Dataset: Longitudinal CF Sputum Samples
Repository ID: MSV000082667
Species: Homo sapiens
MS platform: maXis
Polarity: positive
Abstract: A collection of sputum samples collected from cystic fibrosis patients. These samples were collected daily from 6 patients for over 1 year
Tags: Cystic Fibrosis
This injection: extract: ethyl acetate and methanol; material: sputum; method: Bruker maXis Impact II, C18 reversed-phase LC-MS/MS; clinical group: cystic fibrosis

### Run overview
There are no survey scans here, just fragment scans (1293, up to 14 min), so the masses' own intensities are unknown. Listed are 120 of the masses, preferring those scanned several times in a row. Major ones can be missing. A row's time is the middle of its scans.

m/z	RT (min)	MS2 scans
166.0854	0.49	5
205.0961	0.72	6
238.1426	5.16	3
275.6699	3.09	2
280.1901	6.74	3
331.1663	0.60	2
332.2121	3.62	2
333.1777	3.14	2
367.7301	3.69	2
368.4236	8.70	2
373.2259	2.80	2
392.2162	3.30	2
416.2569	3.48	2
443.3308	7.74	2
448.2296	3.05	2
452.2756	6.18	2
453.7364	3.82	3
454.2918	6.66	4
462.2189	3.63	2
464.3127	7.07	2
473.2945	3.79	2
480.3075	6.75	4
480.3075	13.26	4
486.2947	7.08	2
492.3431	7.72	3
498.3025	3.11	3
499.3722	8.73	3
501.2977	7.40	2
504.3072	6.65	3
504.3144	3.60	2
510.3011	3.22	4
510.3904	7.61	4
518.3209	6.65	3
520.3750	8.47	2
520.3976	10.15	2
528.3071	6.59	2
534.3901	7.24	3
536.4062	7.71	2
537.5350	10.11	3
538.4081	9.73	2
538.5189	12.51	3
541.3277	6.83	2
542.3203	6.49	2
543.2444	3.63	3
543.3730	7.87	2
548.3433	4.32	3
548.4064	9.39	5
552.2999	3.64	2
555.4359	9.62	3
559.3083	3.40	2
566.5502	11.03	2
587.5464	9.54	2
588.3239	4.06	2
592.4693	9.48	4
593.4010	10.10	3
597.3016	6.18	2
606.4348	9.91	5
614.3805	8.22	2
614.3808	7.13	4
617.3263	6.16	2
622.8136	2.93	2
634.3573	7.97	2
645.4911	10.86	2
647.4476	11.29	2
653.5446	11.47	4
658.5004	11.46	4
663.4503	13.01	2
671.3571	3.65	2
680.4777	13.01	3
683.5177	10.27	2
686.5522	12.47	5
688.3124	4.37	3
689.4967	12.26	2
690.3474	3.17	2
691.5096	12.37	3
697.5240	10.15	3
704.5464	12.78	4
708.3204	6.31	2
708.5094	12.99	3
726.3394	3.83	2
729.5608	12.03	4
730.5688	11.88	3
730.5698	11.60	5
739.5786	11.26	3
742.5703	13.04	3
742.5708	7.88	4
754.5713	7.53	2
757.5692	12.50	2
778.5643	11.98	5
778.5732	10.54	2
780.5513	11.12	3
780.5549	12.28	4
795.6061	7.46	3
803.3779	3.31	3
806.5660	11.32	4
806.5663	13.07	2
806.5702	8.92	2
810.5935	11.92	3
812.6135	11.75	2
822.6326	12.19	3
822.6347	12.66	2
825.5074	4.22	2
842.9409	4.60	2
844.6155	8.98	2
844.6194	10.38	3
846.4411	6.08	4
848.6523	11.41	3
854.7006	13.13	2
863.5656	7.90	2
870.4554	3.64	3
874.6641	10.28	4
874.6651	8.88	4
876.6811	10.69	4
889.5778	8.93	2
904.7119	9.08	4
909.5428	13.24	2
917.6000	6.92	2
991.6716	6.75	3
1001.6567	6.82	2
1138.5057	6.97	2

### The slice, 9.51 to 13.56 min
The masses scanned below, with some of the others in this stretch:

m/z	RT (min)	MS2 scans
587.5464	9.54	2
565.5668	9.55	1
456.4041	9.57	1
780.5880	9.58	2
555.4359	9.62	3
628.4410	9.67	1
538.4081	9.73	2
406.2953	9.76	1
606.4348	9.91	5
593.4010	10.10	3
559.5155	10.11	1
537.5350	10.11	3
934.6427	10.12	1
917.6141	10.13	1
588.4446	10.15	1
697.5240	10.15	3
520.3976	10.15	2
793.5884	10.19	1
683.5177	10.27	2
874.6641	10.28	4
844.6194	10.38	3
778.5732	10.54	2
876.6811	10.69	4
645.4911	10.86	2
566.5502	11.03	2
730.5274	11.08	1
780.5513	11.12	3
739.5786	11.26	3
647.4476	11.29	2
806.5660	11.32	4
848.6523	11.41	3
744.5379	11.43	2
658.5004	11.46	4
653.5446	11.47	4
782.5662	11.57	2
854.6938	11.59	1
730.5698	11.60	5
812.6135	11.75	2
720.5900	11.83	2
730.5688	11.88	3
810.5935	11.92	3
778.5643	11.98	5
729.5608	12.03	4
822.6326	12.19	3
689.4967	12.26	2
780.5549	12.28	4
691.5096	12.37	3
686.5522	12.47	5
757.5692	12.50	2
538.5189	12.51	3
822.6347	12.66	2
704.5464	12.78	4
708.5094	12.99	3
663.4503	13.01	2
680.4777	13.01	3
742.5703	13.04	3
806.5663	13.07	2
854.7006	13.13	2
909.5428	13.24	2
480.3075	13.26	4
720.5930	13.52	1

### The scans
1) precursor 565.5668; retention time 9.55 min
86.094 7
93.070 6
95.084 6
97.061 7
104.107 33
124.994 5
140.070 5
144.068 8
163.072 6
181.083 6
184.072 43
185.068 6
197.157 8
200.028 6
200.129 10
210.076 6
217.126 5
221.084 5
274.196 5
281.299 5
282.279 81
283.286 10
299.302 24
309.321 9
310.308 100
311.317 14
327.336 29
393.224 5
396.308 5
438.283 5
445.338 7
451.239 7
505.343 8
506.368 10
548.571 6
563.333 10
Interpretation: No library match. Formula: undetermined. Low-mass fragments fit 140.070 C7H10NO2+, 104.107 C5H14NO+, 93.070 C7H9+.

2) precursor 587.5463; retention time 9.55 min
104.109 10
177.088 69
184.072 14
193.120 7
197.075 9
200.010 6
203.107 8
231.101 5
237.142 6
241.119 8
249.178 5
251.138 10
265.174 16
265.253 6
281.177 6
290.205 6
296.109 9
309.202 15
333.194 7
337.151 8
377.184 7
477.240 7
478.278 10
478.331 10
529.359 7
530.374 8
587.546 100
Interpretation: Best ion formula, uncertain: C36H72N2NaO2+. Another ion of the same compound would help confirm this.

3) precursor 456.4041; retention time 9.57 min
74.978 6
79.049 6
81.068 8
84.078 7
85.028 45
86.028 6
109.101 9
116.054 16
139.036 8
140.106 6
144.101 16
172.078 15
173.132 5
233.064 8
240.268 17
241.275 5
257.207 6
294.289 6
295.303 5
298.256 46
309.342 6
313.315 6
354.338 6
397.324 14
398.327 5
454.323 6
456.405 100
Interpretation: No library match. Formula: undetermined. Low-mass fragments fit 173.132 C13H17+, 144.101 C7H14NO2+, 140.106 C8H14NO+, 109.101 C8H13+, 85.028 C4H5O2+.

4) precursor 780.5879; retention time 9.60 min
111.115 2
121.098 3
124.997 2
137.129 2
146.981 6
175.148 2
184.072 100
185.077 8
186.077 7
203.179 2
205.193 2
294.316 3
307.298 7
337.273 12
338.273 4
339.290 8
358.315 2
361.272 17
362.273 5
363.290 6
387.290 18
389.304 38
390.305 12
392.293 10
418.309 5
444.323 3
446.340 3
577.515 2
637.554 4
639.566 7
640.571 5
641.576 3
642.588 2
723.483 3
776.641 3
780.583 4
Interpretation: Best ion formula, uncertain: C45H83NO7P+. Estimated probability 0.89. Likely class: Glycerophospholipids.
Peak assignments: 780.583 = C45H83NO7P+ (precursor); 639.566 = C43H75O3+; 637.554 = C43H73O3+; 418.309 = C29H40NO+; 392.293 = C27H38NO+; 389.304 = C25H41O3+; 387.290 = C28H37N+•; 361.272 = C23H37O3+; 337.273 = C21H37O3+; 307.298 = C21H39O+

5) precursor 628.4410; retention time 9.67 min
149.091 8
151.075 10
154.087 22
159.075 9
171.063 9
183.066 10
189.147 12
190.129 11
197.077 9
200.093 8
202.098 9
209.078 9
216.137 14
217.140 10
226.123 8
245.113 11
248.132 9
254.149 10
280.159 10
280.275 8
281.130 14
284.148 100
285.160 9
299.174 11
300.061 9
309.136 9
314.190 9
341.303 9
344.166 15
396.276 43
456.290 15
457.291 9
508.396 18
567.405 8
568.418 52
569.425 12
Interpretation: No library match. Formula: undetermined. Losses from the precursor: C2H4O2 to 568.418. Low-mass fragments fit 159.075 C6H11N2O3+, 151.075 C9H11O2+, 149.091 C5H13N2O3+.

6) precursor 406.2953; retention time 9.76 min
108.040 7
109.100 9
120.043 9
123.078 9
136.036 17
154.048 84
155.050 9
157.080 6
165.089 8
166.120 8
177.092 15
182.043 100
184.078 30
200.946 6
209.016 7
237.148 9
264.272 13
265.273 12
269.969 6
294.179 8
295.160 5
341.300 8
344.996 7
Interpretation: Best ion formula, uncertain: C24H40NO4+. This scan alone may not settle the call. Estimated probability 0.69.
Peak assignments: 237.148 = C14H21O3+; 182.043 = C8H8NO4+; 154.048 = C7H8NO3+; 120.043 = C7H6NO+; 109.100 = C8H13+

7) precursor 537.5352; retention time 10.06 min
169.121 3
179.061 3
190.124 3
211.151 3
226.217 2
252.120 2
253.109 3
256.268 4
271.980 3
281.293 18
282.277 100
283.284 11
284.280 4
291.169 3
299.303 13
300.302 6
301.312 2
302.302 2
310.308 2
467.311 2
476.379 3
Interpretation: Tentatively N-[2-(hexadecanoylamino)ethyl]hexadecanamide, CCCCCCCCCCCCCCCC(=O)NCCNC(=O)CCCCCCCCCCCCCCC or a related isomer (C34H68N2O2, [M+H]+). Estimated probability 0.66. Likely class: Fatty Acyls.
Peak assignments: 299.303 = C18H39N2O+; 282.277 = C18H36NO+; 281.293 = C18H37N2+

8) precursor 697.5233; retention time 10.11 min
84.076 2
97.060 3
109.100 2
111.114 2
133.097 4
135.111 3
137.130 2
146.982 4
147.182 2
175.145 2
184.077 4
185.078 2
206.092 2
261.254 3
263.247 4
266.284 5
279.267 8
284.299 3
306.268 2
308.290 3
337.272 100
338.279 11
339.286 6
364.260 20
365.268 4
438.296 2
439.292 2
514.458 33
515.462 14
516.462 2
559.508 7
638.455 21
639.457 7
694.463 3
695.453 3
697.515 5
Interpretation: The ion is C37H75N2NaO6P+. Estimated probability 0.92.
Peak assignments: 697.515 = C37H75N2NaO6P+ (precursor); 279.267 = C19H35O+; 266.284 = C18H36N+; 146.982 = C2H5NaO4P+

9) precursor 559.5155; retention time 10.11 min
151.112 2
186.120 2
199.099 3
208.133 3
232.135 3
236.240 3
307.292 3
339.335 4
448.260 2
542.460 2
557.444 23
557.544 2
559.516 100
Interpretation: Comes out with scan 7, and the two masses fit one molecule, C34H68N2O2, as [M+H]+ there and [M+Na]+ here. That would make the ion C34H68N2NaO2+.

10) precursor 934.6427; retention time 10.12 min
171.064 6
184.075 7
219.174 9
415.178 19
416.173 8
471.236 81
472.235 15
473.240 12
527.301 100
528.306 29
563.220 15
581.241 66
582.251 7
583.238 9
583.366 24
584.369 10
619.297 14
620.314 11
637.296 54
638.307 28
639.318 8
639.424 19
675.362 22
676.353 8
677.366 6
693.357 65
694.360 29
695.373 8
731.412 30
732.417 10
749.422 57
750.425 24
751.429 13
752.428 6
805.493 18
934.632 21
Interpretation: Best ion formula, uncertain: C56H88NO10+. Another ion of the same compound would help confirm this. Estimated probability 0.65.
Peak assignments: 934.632 = C56H88NO10+ (precursor); 749.422 = C44H61O10+; 695.373 = C40H55O10+; 693.357 = C40H53O10+; 638.307 = C36H46O10+•; 637.296 = C36H45O10+; 583.366 = C31H53NO9+•; 527.301 = C34H41NO4+•; 472.235 = C34H32O2+•; 471.236 = C27H35O7+; 171.064 = C8H11O4+

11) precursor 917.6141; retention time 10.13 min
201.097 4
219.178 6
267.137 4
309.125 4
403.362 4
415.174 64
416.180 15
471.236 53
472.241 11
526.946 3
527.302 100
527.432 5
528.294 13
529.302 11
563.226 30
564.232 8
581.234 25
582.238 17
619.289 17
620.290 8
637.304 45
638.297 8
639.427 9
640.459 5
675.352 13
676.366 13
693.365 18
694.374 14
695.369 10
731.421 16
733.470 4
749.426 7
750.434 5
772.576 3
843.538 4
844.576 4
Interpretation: Best ion formula, uncertain: C56H85O10+. This scan alone may not settle the call.

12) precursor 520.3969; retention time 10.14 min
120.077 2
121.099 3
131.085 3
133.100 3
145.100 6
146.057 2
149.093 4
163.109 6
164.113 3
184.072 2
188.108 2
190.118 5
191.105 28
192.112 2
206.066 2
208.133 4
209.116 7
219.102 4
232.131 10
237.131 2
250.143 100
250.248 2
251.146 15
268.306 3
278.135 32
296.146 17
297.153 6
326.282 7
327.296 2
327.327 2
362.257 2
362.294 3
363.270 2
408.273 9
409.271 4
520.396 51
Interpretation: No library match. Formula candidates: C31H54NO5+ 0.69. Under C31H54NO5+: assigned ions: 408.273 C23H38NO5+, 326.282 C23H36N+, 296.146 C15H22NO5+, 278.135 C15H20NO4+, 250.143 C14H20NO3+, 232.131 C14H18NO2+, 209.116 C12H17O3+, 191.105 C12H15O2+, 145.100 C11H13+.

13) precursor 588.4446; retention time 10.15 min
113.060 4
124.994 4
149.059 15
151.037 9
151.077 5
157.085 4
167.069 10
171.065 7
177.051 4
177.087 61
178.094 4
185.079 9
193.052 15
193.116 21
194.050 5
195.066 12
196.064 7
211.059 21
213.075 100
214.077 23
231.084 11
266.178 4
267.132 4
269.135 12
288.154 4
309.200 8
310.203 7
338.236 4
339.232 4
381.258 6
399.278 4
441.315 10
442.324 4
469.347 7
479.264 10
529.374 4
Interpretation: C32H62NO8+; most likely C32H58O8 as [M+NH4]+. No structure assigned. This scan alone may not settle the call. Estimated probability 0.81.
Peak assignments: 469.347 = C27H49O6+; 269.135 = C14H21O5+; 231.084 = C10H15O6+; 213.075 = C10H13O5+; 211.059 = C10H11O5+; 195.066 = C13H9NO+•; 185.079 = C9H13O4+; 171.065 = C8H11O4+; 167.069 = C9H11O3+; 151.037 = C8H7O3+; 149.059 = C9H9O2+
Structure candidates for C32H58O8 [M+NH4]+, most likely first: tris(2-ethylhexyl) 2-acetyloxypropane-1,2,3-tricarboxylate, CCCCC(CC)COC(=O)CC(CC(=O)OCC(CC)CCCC)(OC(C)=O)C(=O)OCC(CC)CCCC (20%); none of these (80%)

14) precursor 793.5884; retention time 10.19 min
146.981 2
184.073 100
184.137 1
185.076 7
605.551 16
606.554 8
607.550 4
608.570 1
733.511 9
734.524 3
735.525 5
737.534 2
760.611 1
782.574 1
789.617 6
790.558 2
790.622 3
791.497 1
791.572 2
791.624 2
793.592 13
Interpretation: Tentatively the lipid PC O-38:6 (C46H82NO7P, [M+H]+). The selected precursor is its M+1 isotope peak. Estimated probability 0.62.

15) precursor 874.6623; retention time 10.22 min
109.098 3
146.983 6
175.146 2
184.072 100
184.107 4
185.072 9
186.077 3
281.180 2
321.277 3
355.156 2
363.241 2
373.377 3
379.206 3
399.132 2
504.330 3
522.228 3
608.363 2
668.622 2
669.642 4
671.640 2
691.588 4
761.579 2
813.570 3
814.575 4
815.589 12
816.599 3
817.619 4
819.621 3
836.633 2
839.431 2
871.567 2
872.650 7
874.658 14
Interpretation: Tentatively the lipid PC O-44:7 (C52H92NO7P, [M+H]+). This scan alone may not settle the call. Estimated probability 0.69.
Peak assignments: 874.658 = C52H93NO7P+ (precursor); 815.589 = C49H84O7P+; 146.983 = C4H4O4P+

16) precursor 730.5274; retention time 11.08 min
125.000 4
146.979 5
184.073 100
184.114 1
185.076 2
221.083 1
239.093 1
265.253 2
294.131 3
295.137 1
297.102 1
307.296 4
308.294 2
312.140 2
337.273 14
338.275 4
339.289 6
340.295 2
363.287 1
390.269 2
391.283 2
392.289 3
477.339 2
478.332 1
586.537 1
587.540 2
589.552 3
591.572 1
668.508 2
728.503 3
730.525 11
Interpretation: Tentatively the lipid PC 32:3 (C40H74NO8P, [M+H]+). The selected precursor is its M+2 isotope peak. Estimated probability 0.58.

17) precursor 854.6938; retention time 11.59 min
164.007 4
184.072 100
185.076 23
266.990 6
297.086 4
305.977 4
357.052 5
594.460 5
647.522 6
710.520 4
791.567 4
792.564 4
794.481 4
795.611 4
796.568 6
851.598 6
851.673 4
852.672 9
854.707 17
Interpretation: [M+H]+ of PC O-42:3, C50H96NO7P (rule-based lipid annotation).
Peak assignments: 594.460 = C35H65NO4P+; 297.086 = C14H18O5P+

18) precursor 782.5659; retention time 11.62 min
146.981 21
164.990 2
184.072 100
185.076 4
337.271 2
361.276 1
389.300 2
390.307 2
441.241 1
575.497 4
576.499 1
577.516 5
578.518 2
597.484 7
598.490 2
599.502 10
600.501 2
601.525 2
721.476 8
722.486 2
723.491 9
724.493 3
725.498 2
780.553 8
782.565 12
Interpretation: The ion is C42H82NNaO8P+. Estimated probability 0.97. Likely class: Glycerophospholipids.
Peak assignments: 782.565 = C42H82NNaO8P+ (precursor); 723.491 = C39H73NaO8P+; 599.502 = C39H67O4+; 146.981 = C2H5NaO4P+

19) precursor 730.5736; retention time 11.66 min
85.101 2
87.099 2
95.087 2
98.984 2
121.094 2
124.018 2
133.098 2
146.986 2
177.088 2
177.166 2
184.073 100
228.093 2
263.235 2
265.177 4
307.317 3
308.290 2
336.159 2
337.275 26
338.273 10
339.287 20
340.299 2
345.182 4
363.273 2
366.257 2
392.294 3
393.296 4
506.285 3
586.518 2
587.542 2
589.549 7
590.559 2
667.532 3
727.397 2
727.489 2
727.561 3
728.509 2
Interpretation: The ion is C41H81NO7P+. Estimated probability 1.00. Likely class: Glycerophospholipids.
Peak assignments: 589.549 = C39H73O3+; 393.296 = C24H41O4+; 339.287 = C21H39O3+; 337.275 = C24H35N+•

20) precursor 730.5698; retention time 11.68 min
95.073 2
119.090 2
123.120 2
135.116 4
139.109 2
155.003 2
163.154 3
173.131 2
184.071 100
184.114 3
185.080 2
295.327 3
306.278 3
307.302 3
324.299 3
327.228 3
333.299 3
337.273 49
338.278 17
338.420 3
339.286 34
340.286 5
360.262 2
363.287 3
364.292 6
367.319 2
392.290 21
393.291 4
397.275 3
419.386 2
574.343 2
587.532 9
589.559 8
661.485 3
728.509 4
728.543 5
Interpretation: The ion is C41H81NO7P+. Estimated probability 1.00. Likely class: Glycerophospholipids.
Peak assignments: 339.286 = C21H39O3+; 337.273 = C21H37O3+

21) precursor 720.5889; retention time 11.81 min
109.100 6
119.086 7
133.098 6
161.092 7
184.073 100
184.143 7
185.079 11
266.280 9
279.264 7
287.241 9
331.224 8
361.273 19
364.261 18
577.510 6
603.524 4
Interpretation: ether phosphatidylcholine; PC O-32:0; C40H82NO7P; [M+H]+. Sum composition; the individual chains are not resolved.
Peak assignments: 361.273 = C23H37O3+; 331.224 = C21H31O3+; 119.086 = C9H11+; 109.100 = C8H13+

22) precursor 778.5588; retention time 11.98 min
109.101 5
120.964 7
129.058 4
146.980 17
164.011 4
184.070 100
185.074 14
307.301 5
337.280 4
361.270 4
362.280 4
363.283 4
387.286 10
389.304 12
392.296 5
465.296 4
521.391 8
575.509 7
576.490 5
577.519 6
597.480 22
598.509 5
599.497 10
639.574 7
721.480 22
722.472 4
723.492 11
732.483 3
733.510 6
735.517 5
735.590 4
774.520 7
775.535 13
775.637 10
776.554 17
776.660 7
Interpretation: Best ion formula, uncertain: C41H81NO10P+.

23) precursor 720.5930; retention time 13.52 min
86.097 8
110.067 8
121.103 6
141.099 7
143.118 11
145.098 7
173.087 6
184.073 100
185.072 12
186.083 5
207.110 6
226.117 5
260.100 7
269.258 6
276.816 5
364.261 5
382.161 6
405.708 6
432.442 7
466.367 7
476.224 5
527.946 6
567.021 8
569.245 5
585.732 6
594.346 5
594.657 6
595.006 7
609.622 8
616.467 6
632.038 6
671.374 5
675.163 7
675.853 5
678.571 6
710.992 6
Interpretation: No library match. Formula: undetermined. Low-mass fragments fit 143.118 C7H15N2O+, 86.097 C5H12N+.

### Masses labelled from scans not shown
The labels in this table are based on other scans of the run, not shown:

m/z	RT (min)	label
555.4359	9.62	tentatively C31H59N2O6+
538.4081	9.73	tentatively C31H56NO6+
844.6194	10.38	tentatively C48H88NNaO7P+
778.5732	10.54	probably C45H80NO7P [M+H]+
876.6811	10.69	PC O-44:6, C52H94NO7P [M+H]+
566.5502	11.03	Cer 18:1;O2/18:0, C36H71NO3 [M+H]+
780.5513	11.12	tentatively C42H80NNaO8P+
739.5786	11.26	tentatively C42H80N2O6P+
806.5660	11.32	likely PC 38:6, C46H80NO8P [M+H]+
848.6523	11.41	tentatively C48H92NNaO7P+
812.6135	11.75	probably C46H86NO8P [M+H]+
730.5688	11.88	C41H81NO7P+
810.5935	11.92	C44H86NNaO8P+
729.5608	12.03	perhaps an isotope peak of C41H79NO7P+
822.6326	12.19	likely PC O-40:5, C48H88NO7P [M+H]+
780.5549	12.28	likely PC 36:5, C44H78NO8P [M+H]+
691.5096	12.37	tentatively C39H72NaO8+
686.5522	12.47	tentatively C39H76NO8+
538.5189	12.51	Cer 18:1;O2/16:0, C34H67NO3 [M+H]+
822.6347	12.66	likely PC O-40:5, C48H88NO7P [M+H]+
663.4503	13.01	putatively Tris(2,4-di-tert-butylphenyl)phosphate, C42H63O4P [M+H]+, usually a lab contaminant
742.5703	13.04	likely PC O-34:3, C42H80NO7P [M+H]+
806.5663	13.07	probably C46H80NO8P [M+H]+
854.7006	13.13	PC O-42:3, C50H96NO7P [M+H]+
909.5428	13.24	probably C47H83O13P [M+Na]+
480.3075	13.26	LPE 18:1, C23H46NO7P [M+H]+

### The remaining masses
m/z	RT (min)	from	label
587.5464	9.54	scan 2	tentatively C36H72N2NaO2+
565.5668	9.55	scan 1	unlabelled
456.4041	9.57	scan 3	unlabelled
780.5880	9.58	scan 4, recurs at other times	tentatively C45H83NO7P+ (perhaps background, or a peak's tail)
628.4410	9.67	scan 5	unlabelled
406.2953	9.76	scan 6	tentatively C24H40NO4+
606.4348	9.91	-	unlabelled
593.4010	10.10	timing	probably [M+Na]+ of the molecule that gives 588.4446 (C32H58O8)
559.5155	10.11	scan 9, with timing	probably [M+Na]+ of the molecule that gives 537.5350 (tentatively N-[2-(hexadecanoylamino)ethyl]hexadecanamide or an isomer), usually a lab contaminant
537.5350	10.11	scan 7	tentatively N-[2-(hexadecanoylamino)ethyl]hexadecanamide or an isomer, C34H68N2O2 [M+H]+, usually a lab contaminant
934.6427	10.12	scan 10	tentatively C56H88NO10+
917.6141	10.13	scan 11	tentatively C56H85O10+
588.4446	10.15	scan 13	probably C32H58O8 [M+NH4]+
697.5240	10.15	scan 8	C37H75N2NaO6P+
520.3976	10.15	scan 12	unlabelled
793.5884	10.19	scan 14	perhaps an isotope peak of C46H83NO7P+
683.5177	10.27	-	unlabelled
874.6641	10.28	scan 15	tentatively PC O-44:7, C52H92NO7P [M+H]+
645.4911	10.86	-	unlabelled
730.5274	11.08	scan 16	perhaps an isotope peak of C40H75NO8P+
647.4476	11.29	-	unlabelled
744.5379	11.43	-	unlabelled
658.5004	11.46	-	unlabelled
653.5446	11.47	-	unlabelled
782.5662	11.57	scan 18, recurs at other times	C42H82NNaO8P+ (perhaps background, or a peak's tail)
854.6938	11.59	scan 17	PC O-42:3, C50H96NO7P [M+H]+
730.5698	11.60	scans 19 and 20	C41H81NO7P+
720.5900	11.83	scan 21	PC O-32:0, C40H82NO7P [M+H]+
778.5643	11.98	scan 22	tentatively C41H81NO10P+
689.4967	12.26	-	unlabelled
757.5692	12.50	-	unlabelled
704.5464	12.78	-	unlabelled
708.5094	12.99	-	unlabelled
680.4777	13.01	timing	probably [M+NH4]+ of the molecule that gives 663.4503 (putatively Tris(2,4-di-tert-butylphenyl)phosphate), usually a lab contaminant
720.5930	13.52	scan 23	unlabelled

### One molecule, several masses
- At 10.11 min, 2 masses probably come from one molecule, tentatively N-[2-(hexadecanoylamino)ethyl]hexadecanamide or an isomer (C34H68N2O2), usually a lab contaminant: 537.5350 [M+H]+ and 559.5155 [M+Na]+.
- At 10.15 min, 2 masses probably come from one molecule, C32H58O8: 588.4446 [M+NH4]+ and 593.4010 [M+Na]+.
- At 13.01 min, 2 masses probably come from one molecule, putatively Tris(2,4-di-tert-butylphenyl)phosphate (C42H63O4P), usually a lab contaminant: 663.4503 [M+H]+ and 680.4777 [M+NH4]+.